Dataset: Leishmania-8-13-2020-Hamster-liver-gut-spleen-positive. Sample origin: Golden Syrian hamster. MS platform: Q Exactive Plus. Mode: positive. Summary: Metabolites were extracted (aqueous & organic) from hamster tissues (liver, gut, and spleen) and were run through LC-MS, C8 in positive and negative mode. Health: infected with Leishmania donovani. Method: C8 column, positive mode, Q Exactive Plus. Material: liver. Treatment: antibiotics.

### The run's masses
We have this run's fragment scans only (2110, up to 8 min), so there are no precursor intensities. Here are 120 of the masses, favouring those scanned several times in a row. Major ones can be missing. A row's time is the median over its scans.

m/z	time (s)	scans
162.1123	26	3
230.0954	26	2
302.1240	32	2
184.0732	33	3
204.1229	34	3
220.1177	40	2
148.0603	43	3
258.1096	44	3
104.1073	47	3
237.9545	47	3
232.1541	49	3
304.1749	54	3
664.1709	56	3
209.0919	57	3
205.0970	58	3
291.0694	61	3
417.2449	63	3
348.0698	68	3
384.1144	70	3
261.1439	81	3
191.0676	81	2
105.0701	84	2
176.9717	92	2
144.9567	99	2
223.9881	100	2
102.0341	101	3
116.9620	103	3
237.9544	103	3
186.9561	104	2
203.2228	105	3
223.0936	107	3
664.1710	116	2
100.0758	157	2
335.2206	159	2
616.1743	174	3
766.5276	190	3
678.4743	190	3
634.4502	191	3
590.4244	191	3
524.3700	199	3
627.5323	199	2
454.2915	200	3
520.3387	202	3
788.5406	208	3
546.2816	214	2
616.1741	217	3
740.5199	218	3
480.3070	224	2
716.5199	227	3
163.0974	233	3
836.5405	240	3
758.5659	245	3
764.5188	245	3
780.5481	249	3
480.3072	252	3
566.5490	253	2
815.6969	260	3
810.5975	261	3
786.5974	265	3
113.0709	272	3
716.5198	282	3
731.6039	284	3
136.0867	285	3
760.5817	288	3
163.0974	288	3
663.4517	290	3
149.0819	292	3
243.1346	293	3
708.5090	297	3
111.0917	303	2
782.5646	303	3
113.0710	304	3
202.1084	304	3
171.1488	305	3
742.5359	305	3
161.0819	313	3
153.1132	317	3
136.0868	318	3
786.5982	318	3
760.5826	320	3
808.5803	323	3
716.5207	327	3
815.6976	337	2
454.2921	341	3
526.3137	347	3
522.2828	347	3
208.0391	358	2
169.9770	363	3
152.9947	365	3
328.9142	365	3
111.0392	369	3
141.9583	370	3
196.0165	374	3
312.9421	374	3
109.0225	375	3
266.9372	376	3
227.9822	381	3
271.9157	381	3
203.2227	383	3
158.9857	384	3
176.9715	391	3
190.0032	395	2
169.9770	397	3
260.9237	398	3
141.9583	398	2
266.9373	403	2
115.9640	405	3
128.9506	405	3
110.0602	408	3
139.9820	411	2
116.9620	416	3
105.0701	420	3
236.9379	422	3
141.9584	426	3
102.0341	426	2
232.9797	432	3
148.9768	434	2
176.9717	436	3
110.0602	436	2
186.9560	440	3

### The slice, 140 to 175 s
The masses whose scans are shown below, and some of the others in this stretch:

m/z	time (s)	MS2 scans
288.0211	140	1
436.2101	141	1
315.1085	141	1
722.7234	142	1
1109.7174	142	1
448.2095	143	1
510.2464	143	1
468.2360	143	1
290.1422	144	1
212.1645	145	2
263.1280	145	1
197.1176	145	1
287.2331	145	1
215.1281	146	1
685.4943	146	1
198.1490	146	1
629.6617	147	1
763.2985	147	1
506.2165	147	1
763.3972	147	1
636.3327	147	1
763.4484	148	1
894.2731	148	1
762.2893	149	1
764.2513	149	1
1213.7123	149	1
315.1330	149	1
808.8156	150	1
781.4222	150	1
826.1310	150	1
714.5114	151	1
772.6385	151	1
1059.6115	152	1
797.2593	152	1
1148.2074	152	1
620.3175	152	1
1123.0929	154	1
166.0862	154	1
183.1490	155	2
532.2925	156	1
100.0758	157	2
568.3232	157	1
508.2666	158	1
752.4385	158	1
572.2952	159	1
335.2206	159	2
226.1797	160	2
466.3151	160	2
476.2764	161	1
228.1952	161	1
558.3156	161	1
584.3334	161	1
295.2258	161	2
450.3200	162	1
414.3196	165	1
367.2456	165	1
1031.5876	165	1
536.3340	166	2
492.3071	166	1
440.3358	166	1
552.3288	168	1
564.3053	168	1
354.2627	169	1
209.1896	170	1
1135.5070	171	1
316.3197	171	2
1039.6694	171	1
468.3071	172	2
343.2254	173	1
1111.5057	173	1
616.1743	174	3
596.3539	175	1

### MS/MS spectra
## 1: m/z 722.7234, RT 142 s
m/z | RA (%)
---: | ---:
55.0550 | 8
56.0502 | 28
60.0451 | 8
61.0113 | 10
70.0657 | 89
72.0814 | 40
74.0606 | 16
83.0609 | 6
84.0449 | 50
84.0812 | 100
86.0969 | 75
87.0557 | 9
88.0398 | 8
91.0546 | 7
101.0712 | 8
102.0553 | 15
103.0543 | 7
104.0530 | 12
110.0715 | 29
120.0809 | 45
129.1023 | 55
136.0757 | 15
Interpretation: Low-mass fragments fit 120.0809 C8H10N+, 110.0715 C5H8N3+, 103.0543 C8H7+, 102.0553 C4H8NO2+, 101.0712 C4H9N2O+, 91.0546 C7H7+, 88.0398 C3H6NO2+, 87.0557 C3H7N2O+, 86.0969 C5H12N+, 84.0812 C5H10N+, 84.0449 C4H6NO+, 83.0609 C4H7N2+, 74.0606 C3H8NO+, 72.0814 C4H10N+, 70.0657 C4H8N+, 60.0451 C2H6NO+, 56.0502 C3H6N+, 55.0550 C4H7+. No confident formula. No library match.

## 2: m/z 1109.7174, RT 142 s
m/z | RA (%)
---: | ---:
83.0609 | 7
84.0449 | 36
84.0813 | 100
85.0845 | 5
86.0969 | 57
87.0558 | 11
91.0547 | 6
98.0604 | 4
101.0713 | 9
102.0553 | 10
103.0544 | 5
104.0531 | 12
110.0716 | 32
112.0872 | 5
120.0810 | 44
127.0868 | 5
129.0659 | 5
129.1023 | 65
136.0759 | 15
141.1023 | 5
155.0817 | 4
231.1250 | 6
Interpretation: Low-mass fragments fit 120.0810 C8H10N+, 110.0716 C5H8N3+, 103.0544 C8H7+, 102.0553 C4H8NO2+, 101.0713 C4H9N2O+, 91.0547 C7H7+, 87.0558 C3H7N2O+, 86.0969 C5H12N+, 84.0813 C5H10N+, 84.0449 C4H6NO+, 83.0609 C4H7N2+. No confident formula. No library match.

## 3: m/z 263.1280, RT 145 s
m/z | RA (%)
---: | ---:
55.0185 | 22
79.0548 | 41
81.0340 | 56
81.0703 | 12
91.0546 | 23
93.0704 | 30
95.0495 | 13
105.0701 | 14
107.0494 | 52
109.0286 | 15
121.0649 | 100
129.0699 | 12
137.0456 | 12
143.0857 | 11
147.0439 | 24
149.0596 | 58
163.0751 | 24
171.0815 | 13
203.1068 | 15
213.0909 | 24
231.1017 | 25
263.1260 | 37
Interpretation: Composition C15H19O4+; not identified further. (p = 0.97).
Fragment ions:
- 263.1260: precursor
- 231.1017: C14H15O3+ (loss of CH4O)
- 213.0909: C14H13O2+
- 203.1068: C13H15O2+ (loss of C2H4O2)
- 171.0815: C12H11O+ (loss of C3H8O3)
- 163.0751: C10H11O2+ (loss of C5H8O2)
- 149.0596: C9H9O2+ (loss of C6H10O2)
- 147.0439: C9H7O2+ (loss of C6H12O2)
- 143.0857: C11H11+ (loss of C4H8O4)
- 129.0699: C10H9+ (loss of C5H10O4)
- 121.0649: C8H9O+ (loss of C7H10O3)
- 109.0286: C6H5O2+ (loss of C9H14O2)
- 107.0494: C7H7O+ (loss of C8H12O3)
- 105.0701: C8H9+ (loss of C7H10O4)
- 95.0495: C6H7O+ (loss of C9H12O3)
- 93.0704: C7H9+ (loss of C8H10O4)
- 91.0546: C7H7+ (loss of C8H12O4)
- 81.0703: C6H9+ (loss of C9H10O4)
- 81.0340: C5H5O+ (loss of C10H14O3)
- 79.0548: C6H7+ (loss of C9H12O4)
- 55.0185: C3H3O+

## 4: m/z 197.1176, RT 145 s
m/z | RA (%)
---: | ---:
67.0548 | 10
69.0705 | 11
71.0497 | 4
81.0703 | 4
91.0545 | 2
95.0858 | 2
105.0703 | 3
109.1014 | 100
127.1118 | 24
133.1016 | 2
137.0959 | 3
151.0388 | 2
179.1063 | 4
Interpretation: Composition C11H17O3+; not identified further. (p = 0.99).
Fragment ions:
- 179.1063: C11H15O2+ (loss of H2O)
- 127.1118: C8H15O+ (loss of C3H2O2)
- 109.1014: C8H13+ (loss of C3H4O3)
- 69.0705: C5H9+ (loss of C6H8O3)
- 67.0548: C5H7+ (loss of C6H10O3)

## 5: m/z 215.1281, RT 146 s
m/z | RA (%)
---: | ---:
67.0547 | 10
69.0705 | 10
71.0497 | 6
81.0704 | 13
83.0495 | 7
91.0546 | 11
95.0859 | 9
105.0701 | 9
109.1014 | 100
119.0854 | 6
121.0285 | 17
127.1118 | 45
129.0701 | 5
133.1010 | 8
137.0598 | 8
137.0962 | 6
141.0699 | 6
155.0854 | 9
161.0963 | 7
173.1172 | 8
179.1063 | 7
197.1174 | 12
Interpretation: Likely formula C11H18O4 ([M+H]+, ion C11H19O4+). (p = 0.89).
Fragment ions:
- 197.1174: C11H17O3+ (loss of H2O)
- 179.1063: C11H15O2+ (loss of 2 H2O)
- 173.1172: C9H17O3+ (loss of C2H2O)
- 161.0963: C11H13O+ (loss of 3 H2O)
- 137.0962: C9H13O+ (loss of C2H6O3)
- 137.0598: C8H9O2+
- 133.1010: C10H13+
- 129.0701: C10H9+
- 127.1118: C8H15O+ (loss of C3H4O3)
- 119.0854: C9H11+
- 109.1014: C8H13+ (loss of C3H6O4)
- 105.0701: C8H9+
- 95.0859: C7H11+ (loss of C4H8O4)
- 91.0546: C7H7+
- 83.0495: C5H7O+ (loss of C6H12O3)
- 81.0704: C6H9+ (loss of C5H10O4)
- 71.0497: C4H7O+ (loss of C7H12O3)
- 69.0705: C5H9+ (loss of C6H10O4)
- 67.0547: C5H7+ (loss of C6H12O4)

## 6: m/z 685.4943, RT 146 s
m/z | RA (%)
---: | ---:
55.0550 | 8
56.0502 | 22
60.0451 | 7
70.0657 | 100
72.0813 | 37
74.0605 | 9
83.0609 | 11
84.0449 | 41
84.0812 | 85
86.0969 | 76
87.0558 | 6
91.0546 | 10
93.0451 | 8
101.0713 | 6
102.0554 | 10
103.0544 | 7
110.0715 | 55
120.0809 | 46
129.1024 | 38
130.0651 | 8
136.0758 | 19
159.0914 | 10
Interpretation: Low-mass fragments fit 159.0914 C10H11N2+, 130.0651 C9H8N+, 120.0809 C8H10N+, 110.0715 C5H8N3+, 103.0544 C8H7+, 102.0554 C4H8NO2+, 101.0713 C4H9N2O+, 93.0451 C5H5N2+, 91.0546 C7H7+, 87.0558 C3H7N2O+, 86.0969 C5H12N+, 84.0812 C5H10N+, 84.0449 C4H6NO+, 83.0609 C4H7N2+, 74.0605 C3H8NO+, 72.0813 C4H10N+, 70.0657 C4H8N+, 60.0451 C2H6NO+, 56.0502 C3H6N+, 55.0550 C4H7+. No confident formula. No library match.

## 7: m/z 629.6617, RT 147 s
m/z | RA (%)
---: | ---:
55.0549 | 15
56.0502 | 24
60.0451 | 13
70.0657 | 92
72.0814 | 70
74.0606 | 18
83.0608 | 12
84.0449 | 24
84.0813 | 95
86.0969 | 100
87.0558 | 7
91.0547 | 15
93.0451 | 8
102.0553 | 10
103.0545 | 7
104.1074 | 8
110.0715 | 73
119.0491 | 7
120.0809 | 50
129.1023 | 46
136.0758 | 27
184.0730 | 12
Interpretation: Low-mass fragments fit 120.0809 C8H10N+, 110.0715 C5H8N3+, 104.1074 C5H14NO+, 103.0545 C8H7+, 102.0553 C4H8NO2+, 93.0451 C5H5N2+, 91.0547 C7H7+, 87.0558 C3H7N2O+, 86.0969 C5H12N+, 84.0813 C5H10N+, 84.0449 C4H6NO+, 83.0608 C4H7N2+, 74.0606 C3H8NO+, 72.0814 C4H10N+, 70.0657 C4H8N+, 60.0451 C2H6NO+, 56.0502 C3H6N+, 55.0549 C4H7+. No confident formula. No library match.

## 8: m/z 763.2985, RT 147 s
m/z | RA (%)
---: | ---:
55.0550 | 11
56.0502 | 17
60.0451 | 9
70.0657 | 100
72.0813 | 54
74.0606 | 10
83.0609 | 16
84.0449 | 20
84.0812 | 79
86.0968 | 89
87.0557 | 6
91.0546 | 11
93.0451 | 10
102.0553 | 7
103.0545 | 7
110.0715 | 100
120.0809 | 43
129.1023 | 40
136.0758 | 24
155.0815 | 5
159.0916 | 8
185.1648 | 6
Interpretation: Low-mass fragments fit 159.0916 C10H11N2+, 120.0809 C8H10N+, 110.0715 C5H8N3+, 103.0545 C8H7+, 102.0553 C4H8NO2+, 93.0451 C5H5N2+, 91.0546 C7H7+, 87.0557 C3H7N2O+, 86.0968 C5H12N+, 84.0812 C5H10N+, 84.0449 C4H6NO+, 83.0609 C4H7N2+, 74.0606 C3H8NO+, 72.0813 C4H10N+, 70.0657 C4H8N+, 60.0451 C2H6NO+, 56.0502 C3H6N+, 55.0550 C4H7+. No confident formula. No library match.

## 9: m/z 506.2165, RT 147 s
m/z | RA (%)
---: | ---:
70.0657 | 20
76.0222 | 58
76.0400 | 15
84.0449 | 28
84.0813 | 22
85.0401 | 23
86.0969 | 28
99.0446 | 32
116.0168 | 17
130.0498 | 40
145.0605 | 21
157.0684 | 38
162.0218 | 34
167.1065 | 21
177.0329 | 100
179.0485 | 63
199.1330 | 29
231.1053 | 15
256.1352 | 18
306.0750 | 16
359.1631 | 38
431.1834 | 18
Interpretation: Ion formula probably C21H36N3O9S+. A better scan would help confirm this. (p = 0.74).
Fragment ions:
- 431.1834: C19H31N2O7S+ (loss of C2H5NO2)
- 359.1631: C16H27N2O5S+ (loss of C5H9NO4)
- 306.0750: C10H16N3O6S+
- 256.1352: C16H18NO2+
- 231.1053: C11H19O3S+
- 199.1330: C11H19O3+
- 179.0485: C5H11N2O3S+
- 177.0329: C5H9N2O3S+
- 167.1065: C10H15O2+
- 162.0218: C5H8NO3S+
- 157.0684: C8H13OS+
- 145.0605: C5H9N2O3+
- 130.0498: C5H8NO3+
- 116.0168: C4H6NOS+
- 99.0446: C5H7O2+
- 86.0969: C5H12N+
- 85.0401: C3H5N2O+
- 84.0813: C5H10N+
- 84.0449: C4H6NO+
- 76.0400: C2H6NO2+
- 76.0222: C2H6NS+
- 70.0657: C4H8N+

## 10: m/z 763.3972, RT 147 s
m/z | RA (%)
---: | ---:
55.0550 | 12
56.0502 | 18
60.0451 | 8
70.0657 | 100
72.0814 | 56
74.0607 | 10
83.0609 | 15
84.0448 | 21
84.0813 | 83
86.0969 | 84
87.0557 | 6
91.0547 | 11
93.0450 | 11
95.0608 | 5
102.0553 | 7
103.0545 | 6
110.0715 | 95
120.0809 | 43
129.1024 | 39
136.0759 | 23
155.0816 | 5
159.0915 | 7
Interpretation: Low-mass fragments fit 159.0915 C10H11N2+, 120.0809 C8H10N+, 110.0715 C5H8N3+, 103.0545 C8H7+, 102.0553 C4H8NO2+, 95.0608 C5H7N2+, 93.0450 C5H5N2+, 91.0547 C7H7+, 87.0557 C3H7N2O+, 86.0969 C5H12N+, 84.0813 C5H10N+, 84.0448 C4H6NO+, 83.0609 C4H7N2+, 74.0607 C3H8NO+, 72.0814 C4H10N+, 70.0657 C4H8N+, 60.0451 C2H6NO+, 56.0502 C3H6N+, 55.0550 C4H7+. No confident formula. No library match.

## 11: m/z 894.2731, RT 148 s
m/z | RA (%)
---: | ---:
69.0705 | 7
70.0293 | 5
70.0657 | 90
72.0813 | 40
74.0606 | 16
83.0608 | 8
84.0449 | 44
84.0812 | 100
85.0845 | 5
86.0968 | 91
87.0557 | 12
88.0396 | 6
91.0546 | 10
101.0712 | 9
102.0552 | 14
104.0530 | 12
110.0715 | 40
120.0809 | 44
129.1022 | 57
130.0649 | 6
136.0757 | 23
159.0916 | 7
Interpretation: Low-mass fragments fit 159.0916 C10H11N2+, 130.0649 C9H8N+, 120.0809 C8H10N+, 110.0715 C5H8N3+, 102.0552 C4H8NO2+, 101.0712 C4H9N2O+, 91.0546 C7H7+, 88.0396 C3H6NO2+, 87.0557 C3H7N2O+, 86.0968 C5H12N+, 84.0812 C5H10N+, 84.0449 C4H6NO+, 83.0608 C4H7N2+, 74.0606 C3H8NO+, 72.0813 C4H10N+, 70.0657 C4H8N+, 70.0293 C3H4NO+, 69.0705 C5H9+. No confident formula. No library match.

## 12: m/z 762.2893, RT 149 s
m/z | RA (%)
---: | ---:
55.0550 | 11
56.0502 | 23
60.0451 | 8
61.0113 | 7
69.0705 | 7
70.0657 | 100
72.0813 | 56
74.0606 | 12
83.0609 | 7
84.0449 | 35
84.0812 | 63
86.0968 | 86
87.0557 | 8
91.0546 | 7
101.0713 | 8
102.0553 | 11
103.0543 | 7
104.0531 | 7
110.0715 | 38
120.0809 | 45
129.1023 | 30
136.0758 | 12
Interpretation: Low-mass fragments fit 120.0809 C8H10N+, 110.0715 C5H8N3+, 103.0543 C8H7+, 102.0553 C4H8NO2+, 101.0713 C4H9N2O+, 91.0546 C7H7+, 87.0557 C3H7N2O+, 86.0968 C5H12N+, 84.0812 C5H10N+, 84.0449 C4H6NO+, 83.0609 C4H7N2+, 74.0606 C3H8NO+, 72.0813 C4H10N+, 70.0657 C4H8N+, 69.0705 C5H9+, 60.0451 C2H6NO+, 56.0502 C3H6N+, 55.0550 C4H7+. No confident formula. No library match.

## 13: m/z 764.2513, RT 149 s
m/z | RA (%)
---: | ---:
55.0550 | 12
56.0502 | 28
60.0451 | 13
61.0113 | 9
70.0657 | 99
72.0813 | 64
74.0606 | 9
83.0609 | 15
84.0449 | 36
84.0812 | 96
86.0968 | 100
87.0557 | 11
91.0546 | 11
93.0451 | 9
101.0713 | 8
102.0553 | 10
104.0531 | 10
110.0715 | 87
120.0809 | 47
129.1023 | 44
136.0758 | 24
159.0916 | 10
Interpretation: Low-mass fragments fit 159.0916 C10H11N2+, 120.0809 C8H10N+, 110.0715 C5H8N3+, 102.0553 C4H8NO2+, 101.0713 C4H9N2O+, 93.0451 C5H5N2+, 91.0546 C7H7+, 87.0557 C3H7N2O+, 86.0968 C5H12N+, 84.0812 C5H10N+, 84.0449 C4H6NO+, 83.0609 C4H7N2+, 74.0606 C3H8NO+, 72.0813 C4H10N+, 70.0657 C4H8N+, 60.0451 C2H6NO+, 56.0502 C3H6N+, 55.0550 C4H7+. No confident formula. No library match.

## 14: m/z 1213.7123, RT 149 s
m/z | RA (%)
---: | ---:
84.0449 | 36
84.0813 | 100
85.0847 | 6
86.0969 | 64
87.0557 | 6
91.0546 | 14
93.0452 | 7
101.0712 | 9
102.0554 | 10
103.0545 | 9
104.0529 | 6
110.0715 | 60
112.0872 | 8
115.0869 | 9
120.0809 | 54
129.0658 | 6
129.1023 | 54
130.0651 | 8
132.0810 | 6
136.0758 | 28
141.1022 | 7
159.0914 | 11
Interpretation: Low-mass fragments fit 159.0914 C10H11N2+, 132.0810 C9H10N+, 130.0651 C9H8N+, 129.0658 C5H9N2O2+, 120.0809 C8H10N+, 115.0869 C5H11N2O+, 112.0872 C5H10N3+, 110.0715 C5H8N3+, 103.0545 C8H7+, 102.0554 C4H8NO2+, 101.0712 C4H9N2O+, 93.0452 C5H5N2+, 91.0546 C7H7+, 87.0557 C3H7N2O+, 86.0969 C5H12N+, 84.0813 C5H10N+, 84.0449 C4H6NO+. No confident formula. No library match.

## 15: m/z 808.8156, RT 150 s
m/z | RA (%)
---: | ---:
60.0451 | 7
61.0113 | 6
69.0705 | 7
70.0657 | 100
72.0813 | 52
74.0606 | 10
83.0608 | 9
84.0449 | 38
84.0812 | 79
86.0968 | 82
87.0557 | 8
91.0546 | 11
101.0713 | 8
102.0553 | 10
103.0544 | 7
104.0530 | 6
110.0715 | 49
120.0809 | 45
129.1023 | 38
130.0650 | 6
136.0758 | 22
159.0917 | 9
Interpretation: Low-mass fragments fit 159.0917 C10H11N2+, 130.0650 C9H8N+, 120.0809 C8H10N+, 110.0715 C5H8N3+, 103.0544 C8H7+, 102.0553 C4H8NO2+, 101.0713 C4H9N2O+, 91.0546 C7H7+, 87.0557 C3H7N2O+, 86.0968 C5H12N+, 84.0812 C5H10N+, 84.0449 C4H6NO+, 83.0608 C4H7N2+, 74.0606 C3H8NO+, 72.0813 C4H10N+, 70.0657 C4H8N+, 69.0705 C5H9+, 60.0451 C2H6NO+. No confident formula. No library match.

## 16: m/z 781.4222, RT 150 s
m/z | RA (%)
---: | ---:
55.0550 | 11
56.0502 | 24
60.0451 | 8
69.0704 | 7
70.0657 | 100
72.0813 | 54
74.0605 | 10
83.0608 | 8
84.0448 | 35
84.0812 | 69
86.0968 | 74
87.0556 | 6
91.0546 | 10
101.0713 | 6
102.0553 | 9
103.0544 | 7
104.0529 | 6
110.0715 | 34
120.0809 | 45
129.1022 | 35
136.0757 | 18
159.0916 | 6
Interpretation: Low-mass fragments fit 159.0916 C10H11N2+, 120.0809 C8H10N+, 110.0715 C5H8N3+, 103.0544 C8H7+, 102.0553 C4H8NO2+, 101.0713 C4H9N2O+, 91.0546 C7H7+, 87.0556 C3H7N2O+, 86.0968 C5H12N+, 84.0812 C5H10N+, 84.0448 C4H6NO+, 83.0608 C4H7N2+, 74.0605 C3H8NO+, 72.0813 C4H10N+, 70.0657 C4H8N+, 69.0704 C5H9+, 60.0451 C2H6NO+, 56.0502 C3H6N+, 55.0550 C4H7+. No confident formula. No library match.

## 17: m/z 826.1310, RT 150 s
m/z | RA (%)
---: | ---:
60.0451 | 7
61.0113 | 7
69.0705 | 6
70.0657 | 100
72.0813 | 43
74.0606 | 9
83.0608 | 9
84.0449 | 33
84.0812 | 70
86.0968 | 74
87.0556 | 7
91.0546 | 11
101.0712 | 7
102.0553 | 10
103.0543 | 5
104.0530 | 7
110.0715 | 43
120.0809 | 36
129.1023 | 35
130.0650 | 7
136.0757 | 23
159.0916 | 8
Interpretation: Low-mass fragments fit 159.0916 C10H11N2+, 130.0650 C9H8N+, 120.0809 C8H10N+, 110.0715 C5H8N3+, 103.0543 C8H7+, 102.0553 C4H8NO2+, 101.0712 C4H9N2O+, 91.0546 C7H7+, 87.0556 C3H7N2O+, 86.0968 C5H12N+, 84.0812 C5H10N+, 84.0449 C4H6NO+, 83.0608 C4H7N2+, 74.0606 C3H8NO+, 72.0813 C4H10N+, 70.0657 C4H8N+, 69.0705 C5H9+, 60.0451 C2H6NO+. No confident formula. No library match.

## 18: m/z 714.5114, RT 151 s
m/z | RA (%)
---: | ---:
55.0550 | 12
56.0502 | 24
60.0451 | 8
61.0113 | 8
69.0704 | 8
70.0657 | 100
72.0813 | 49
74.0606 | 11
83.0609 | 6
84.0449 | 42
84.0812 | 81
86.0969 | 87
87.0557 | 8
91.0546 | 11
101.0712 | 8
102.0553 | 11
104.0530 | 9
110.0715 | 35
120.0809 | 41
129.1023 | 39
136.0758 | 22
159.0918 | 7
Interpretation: Low-mass fragments fit 159.0918 C10H11N2+, 120.0809 C8H10N+, 110.0715 C5H8N3+, 102.0553 C4H8NO2+, 101.0712 C4H9N2O+, 91.0546 C7H7+, 87.0557 C3H7N2O+, 86.0969 C5H12N+, 84.0812 C5H10N+, 84.0449 C4H6NO+, 83.0609 C4H7N2+, 74.0606 C3H8NO+, 72.0813 C4H10N+, 70.0657 C4H8N+, 69.0704 C5H9+, 60.0451 C2H6NO+, 56.0502 C3H6N+, 55.0550 C4H7+. No confident formula. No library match.

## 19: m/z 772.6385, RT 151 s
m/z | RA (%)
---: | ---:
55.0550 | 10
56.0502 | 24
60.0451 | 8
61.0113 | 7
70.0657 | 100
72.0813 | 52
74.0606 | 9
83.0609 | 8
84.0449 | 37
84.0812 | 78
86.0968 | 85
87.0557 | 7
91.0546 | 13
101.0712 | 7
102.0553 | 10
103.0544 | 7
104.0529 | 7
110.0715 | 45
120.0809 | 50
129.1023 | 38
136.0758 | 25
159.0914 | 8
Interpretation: Low-mass fragments fit 159.0914 C10H11N2+, 120.0809 C8H10N+, 110.0715 C5H8N3+, 103.0544 C8H7+, 102.0553 C4H8NO2+, 101.0712 C4H9N2O+, 91.0546 C7H7+, 87.0557 C3H7N2O+, 86.0968 C5H12N+, 84.0812 C5H10N+, 84.0449 C4H6NO+, 83.0609 C4H7N2+, 74.0606 C3H8NO+, 72.0813 C4H10N+, 70.0657 C4H8N+, 60.0451 C2H6NO+, 56.0502 C3H6N+, 55.0550 C4H7+. No confident formula. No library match.

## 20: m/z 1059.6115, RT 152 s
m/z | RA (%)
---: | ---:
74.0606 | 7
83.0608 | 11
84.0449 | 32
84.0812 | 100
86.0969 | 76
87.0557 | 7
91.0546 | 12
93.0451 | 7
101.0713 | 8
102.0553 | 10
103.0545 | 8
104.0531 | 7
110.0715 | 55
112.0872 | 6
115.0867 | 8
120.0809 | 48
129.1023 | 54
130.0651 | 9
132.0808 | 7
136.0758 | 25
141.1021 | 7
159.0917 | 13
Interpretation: Low-mass fragments fit 159.0917 C10H11N2+, 132.0808 C9H10N+, 130.0651 C9H8N+, 120.0809 C8H10N+, 115.0867 C5H11N2O+, 112.0872 C5H10N3+, 110.0715 C5H8N3+, 103.0545 C8H7+, 102.0553 C4H8NO2+, 101.0713 C4H9N2O+, 93.0451 C5H5N2+, 91.0546 C7H7+, 87.0557 C3H7N2O+, 86.0969 C5H12N+, 84.0812 C5H10N+, 84.0449 C4H6NO+, 83.0608 C4H7N2+, 74.0606 C3H8NO+. No confident formula. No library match.

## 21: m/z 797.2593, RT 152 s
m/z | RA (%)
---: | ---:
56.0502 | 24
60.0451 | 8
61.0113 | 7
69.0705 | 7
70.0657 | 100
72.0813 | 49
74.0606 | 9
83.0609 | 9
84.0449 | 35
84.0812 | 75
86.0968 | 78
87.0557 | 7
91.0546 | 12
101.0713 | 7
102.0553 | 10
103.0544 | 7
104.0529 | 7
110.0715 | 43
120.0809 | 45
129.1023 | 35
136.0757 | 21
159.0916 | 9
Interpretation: Low-mass fragments fit 159.0916 C10H11N2+, 120.0809 C8H10N+, 110.0715 C5H8N3+, 103.0544 C8H7+, 102.0553 C4H8NO2+, 101.0713 C4H9N2O+, 91.0546 C7H7+, 87.0557 C3H7N2O+, 86.0968 C5H12N+, 84.0812 C5H10N+, 84.0449 C4H6NO+, 83.0609 C4H7N2+, 74.0606 C3H8NO+, 72.0813 C4H10N+, 70.0657 C4H8N+, 69.0705 C5H9+, 60.0451 C2H6NO+, 56.0502 C3H6N+. No confident formula. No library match.

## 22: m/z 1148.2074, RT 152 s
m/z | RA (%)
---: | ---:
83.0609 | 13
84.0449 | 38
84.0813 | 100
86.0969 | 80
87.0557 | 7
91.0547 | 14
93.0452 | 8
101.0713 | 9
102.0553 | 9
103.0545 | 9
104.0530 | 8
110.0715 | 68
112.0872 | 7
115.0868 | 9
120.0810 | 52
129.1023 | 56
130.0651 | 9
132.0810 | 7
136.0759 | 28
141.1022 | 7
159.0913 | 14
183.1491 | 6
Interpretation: Low-mass fragments fit 159.0913 C10H11N2+, 132.0810 C9H10N+, 130.0651 C9H8N+, 120.0810 C8H10N+, 115.0868 C5H11N2O+, 112.0872 C5H10N3+, 110.0715 C5H8N3+, 103.0545 C8H7+, 102.0553 C4H8NO2+, 101.0713 C4H9N2O+, 93.0452 C5H5N2+, 91.0547 C7H7+, 87.0557 C3H7N2O+, 86.0969 C5H12N+, 84.0813 C5H10N+, 84.0449 C4H6NO+, 83.0609 C4H7N2+. No confident formula. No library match.

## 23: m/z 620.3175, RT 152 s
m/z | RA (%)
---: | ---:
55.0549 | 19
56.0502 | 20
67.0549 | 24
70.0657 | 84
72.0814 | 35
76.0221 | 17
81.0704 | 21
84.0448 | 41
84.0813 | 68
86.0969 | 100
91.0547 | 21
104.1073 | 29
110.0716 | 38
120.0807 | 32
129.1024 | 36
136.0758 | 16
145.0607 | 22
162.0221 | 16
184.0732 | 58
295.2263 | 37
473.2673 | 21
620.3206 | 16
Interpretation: Low-mass fragments fit 145.0607 C5H9N2O3+, 120.0807 C8H10N+, 104.1073 C5H14NO+, 91.0547 C7H7+, 86.0969 C5H12N+, 84.0813 C5H10N+, 84.0448 C4H6NO+, 81.0704 C6H9+, 72.0814 C4H10N+, 70.0657 C4H8N+, 67.0549 C5H7+, 56.0502 C3H6N+, 55.0549 C4H7+. No confident formula. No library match.

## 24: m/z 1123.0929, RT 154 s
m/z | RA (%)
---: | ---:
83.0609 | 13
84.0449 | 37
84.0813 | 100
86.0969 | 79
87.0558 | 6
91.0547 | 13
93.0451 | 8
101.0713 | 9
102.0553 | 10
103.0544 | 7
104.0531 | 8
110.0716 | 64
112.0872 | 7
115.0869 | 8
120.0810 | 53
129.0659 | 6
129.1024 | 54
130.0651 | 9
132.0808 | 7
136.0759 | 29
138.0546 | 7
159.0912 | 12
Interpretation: Low-mass fragments fit 132.0808 C9H10N+, 130.0651 C9H8N+, 129.0659 C5H9N2O2+, 120.0810 C8H10N+, 115.0869 C5H11N2O+, 112.0872 C5H10N3+, 110.0716 C5H8N3+, 103.0544 C8H7+, 102.0553 C4H8NO2+, 101.0713 C4H9N2O+, 93.0451 C5H5N2+, 91.0547 C7H7+, 87.0558 C3H7N2O+, 86.0969 C5H12N+, 84.0813 C5H10N+, 84.0449 C4H6NO+, 83.0609 C4H7N2+. No confident formula. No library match.

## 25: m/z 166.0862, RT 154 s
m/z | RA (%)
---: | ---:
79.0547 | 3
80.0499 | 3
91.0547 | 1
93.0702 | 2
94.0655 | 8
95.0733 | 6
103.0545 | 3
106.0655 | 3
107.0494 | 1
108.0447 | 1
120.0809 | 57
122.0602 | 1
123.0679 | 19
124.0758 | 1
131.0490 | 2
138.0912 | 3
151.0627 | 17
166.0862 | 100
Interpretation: Level 3: related to the [M+H]+ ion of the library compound, COc1cccc2c1CCN2, with +O (+15.9949 Da). Formula C9H11NO2, [M+H]+. Treat the relationship as a lead only.
Fragment ions:
- 166.0862: precursor
- 151.0627: C8H9NO2+•
- 138.0912: C8H12NO+ (loss of CO)
- 122.0602: C7H8NO+ (loss of C2H4O)
- 120.0809: C8H10N+ (loss of CH2O2)
- 107.0494: C7H7O+ (loss of C2H5NO)
- 103.0545: C8H7+ (loss of CH5NO2)
- 94.0655: C6H8N+ (loss of C3H4O2)
- 93.0702: C7H9+ (loss of C2H3NO2)
- 91.0547: C7H7+ (loss of C2H5NO2)

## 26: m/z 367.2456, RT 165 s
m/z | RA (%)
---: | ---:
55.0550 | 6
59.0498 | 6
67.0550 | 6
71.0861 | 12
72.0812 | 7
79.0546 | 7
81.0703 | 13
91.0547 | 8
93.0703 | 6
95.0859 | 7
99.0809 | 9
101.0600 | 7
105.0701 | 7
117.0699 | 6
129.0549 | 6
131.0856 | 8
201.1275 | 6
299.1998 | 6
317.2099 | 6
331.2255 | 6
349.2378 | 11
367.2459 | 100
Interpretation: Neutral losses: H2O to 349.2378, 2 H2O to 331.2255. Low-mass fragments fit 131.0856 C10H11+, 129.0549 C6H9O3+, 117.0699 C9H9+, 105.0701 C8H9+, 101.0600 C5H9O2+, 99.0809 C6H11O+, 95.0859 C7H11+, 93.0703 C7H9+, 91.0547 C7H7+, 81.0703 C6H9+, 79.0546 C6H7+, 72.0812 C4H10N+, 71.0861 C5H11+, 67.0550 C5H7+, 59.0498 C3H7O+, 55.0550 C4H7+. No confident formula. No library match.

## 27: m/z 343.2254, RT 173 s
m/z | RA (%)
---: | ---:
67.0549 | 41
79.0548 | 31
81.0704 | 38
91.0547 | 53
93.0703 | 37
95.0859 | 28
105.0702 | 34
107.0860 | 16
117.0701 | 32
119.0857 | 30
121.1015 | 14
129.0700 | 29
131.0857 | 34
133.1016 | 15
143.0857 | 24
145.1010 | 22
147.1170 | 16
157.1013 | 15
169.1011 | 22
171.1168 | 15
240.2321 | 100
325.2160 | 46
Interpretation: Tentatively Iloprost, CC#CCC(C)C(O)C=CC1C(O)CC2CC(=CCCCC(=O)O)CC21 (C22H32O4, [M+H-H2O]+). (p = 0.51).
Structure candidates for C22H32O4 [M+H-H2O]+, most likely first:
- Iloprost, CC#CCC(C)C(O)C=CC1C(O)CC2CC(=CCCCC(=O)O)CC21 (0.51)
- something else (0.49)
Fragment ions:
- 325.2160: C22H29O2+ (loss of H2O)
- 171.1168: C13H15+ (loss of C9H16O3)
- 169.1011: C13H13+ (loss of C9H18O3)
- 157.1013: C12H13+ (loss of C10H18O3)
- 147.1170: C11H15+ (loss of C11H16O3)
- 145.1010: C11H13+ (loss of C11H18O3)
- 143.0857: C11H11+
- 133.1016: C10H13+
- 131.0857: C10H11+
- 129.0700: C10H9+
- 121.1015: C9H13+
- 119.0857: C9H11+
- 117.0701: C9H9+
- 107.0860: C8H11+
- 105.0702: C8H9+
- 95.0859: C7H11+
- 93.0703: C7H9+
- 91.0547: C7H7+
- 81.0704: C6H9+
- 79.0548: C6H7+
- 67.0549: C5H7+

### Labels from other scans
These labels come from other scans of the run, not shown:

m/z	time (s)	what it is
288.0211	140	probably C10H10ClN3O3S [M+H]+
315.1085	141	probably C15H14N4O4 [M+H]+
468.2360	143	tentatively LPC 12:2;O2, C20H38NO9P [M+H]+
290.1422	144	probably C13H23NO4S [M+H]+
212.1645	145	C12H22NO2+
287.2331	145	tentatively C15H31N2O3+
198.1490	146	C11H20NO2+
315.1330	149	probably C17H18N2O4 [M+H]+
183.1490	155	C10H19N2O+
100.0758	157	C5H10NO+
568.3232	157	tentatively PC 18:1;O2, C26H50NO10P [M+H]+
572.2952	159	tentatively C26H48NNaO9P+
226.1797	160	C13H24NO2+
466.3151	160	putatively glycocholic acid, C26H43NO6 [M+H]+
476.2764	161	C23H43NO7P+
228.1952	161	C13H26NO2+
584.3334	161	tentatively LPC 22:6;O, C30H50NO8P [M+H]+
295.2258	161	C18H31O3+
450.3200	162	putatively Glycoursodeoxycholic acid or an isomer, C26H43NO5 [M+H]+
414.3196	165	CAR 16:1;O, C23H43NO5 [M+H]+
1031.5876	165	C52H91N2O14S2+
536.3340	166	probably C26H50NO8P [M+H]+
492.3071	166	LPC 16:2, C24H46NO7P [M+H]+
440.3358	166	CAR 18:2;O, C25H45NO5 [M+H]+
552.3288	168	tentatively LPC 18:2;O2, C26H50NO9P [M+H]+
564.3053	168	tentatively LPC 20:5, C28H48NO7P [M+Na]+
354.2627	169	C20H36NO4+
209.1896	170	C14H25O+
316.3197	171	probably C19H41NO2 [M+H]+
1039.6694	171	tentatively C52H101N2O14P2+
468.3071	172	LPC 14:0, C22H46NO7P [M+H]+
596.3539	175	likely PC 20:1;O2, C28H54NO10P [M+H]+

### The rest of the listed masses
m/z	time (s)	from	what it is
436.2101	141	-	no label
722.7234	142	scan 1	no label
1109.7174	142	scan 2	no label
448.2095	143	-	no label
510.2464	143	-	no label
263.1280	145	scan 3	C15H19O4+
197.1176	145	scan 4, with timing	probably [M+H-H2O]+ of the molecule that gives 215.1281 (C11H18O4)
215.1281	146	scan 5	probably C11H18O4 [M+H]+
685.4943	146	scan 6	no label
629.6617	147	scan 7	no label
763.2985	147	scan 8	no label
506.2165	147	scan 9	tentatively C21H36N3O9S+
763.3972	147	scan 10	no label
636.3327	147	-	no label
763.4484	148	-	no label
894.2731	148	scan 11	no label
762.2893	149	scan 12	no label
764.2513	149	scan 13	no label
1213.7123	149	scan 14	no label
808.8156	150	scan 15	no label
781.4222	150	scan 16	no label
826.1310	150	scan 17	no label
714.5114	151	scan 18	no label
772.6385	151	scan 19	no label
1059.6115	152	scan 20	no label
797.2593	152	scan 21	no label
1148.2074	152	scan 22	no label
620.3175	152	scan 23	no label
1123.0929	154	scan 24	no label
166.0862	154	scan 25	probably C9H11NO2 [M+H]+
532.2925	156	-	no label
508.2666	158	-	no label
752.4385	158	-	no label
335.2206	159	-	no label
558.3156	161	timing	probably [M+Na]+ of the molecule that gives 536.3340 (C26H50NO8P)
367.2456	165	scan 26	no label
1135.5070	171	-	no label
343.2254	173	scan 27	tentatively Iloprost, C22H32O4 [M+H-H2O]+
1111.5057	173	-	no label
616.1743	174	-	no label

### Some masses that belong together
- At 146 s, 2 masses probably come from one molecule, C11H18O4: 215.1281 [M+H]+ and 197.1176 [M+H-H2O]+.
- At 166 s, 2 masses probably come from one molecule, C26H50NO8P: 536.3340 [M+H]+ and 558.3156 [M+Na]+.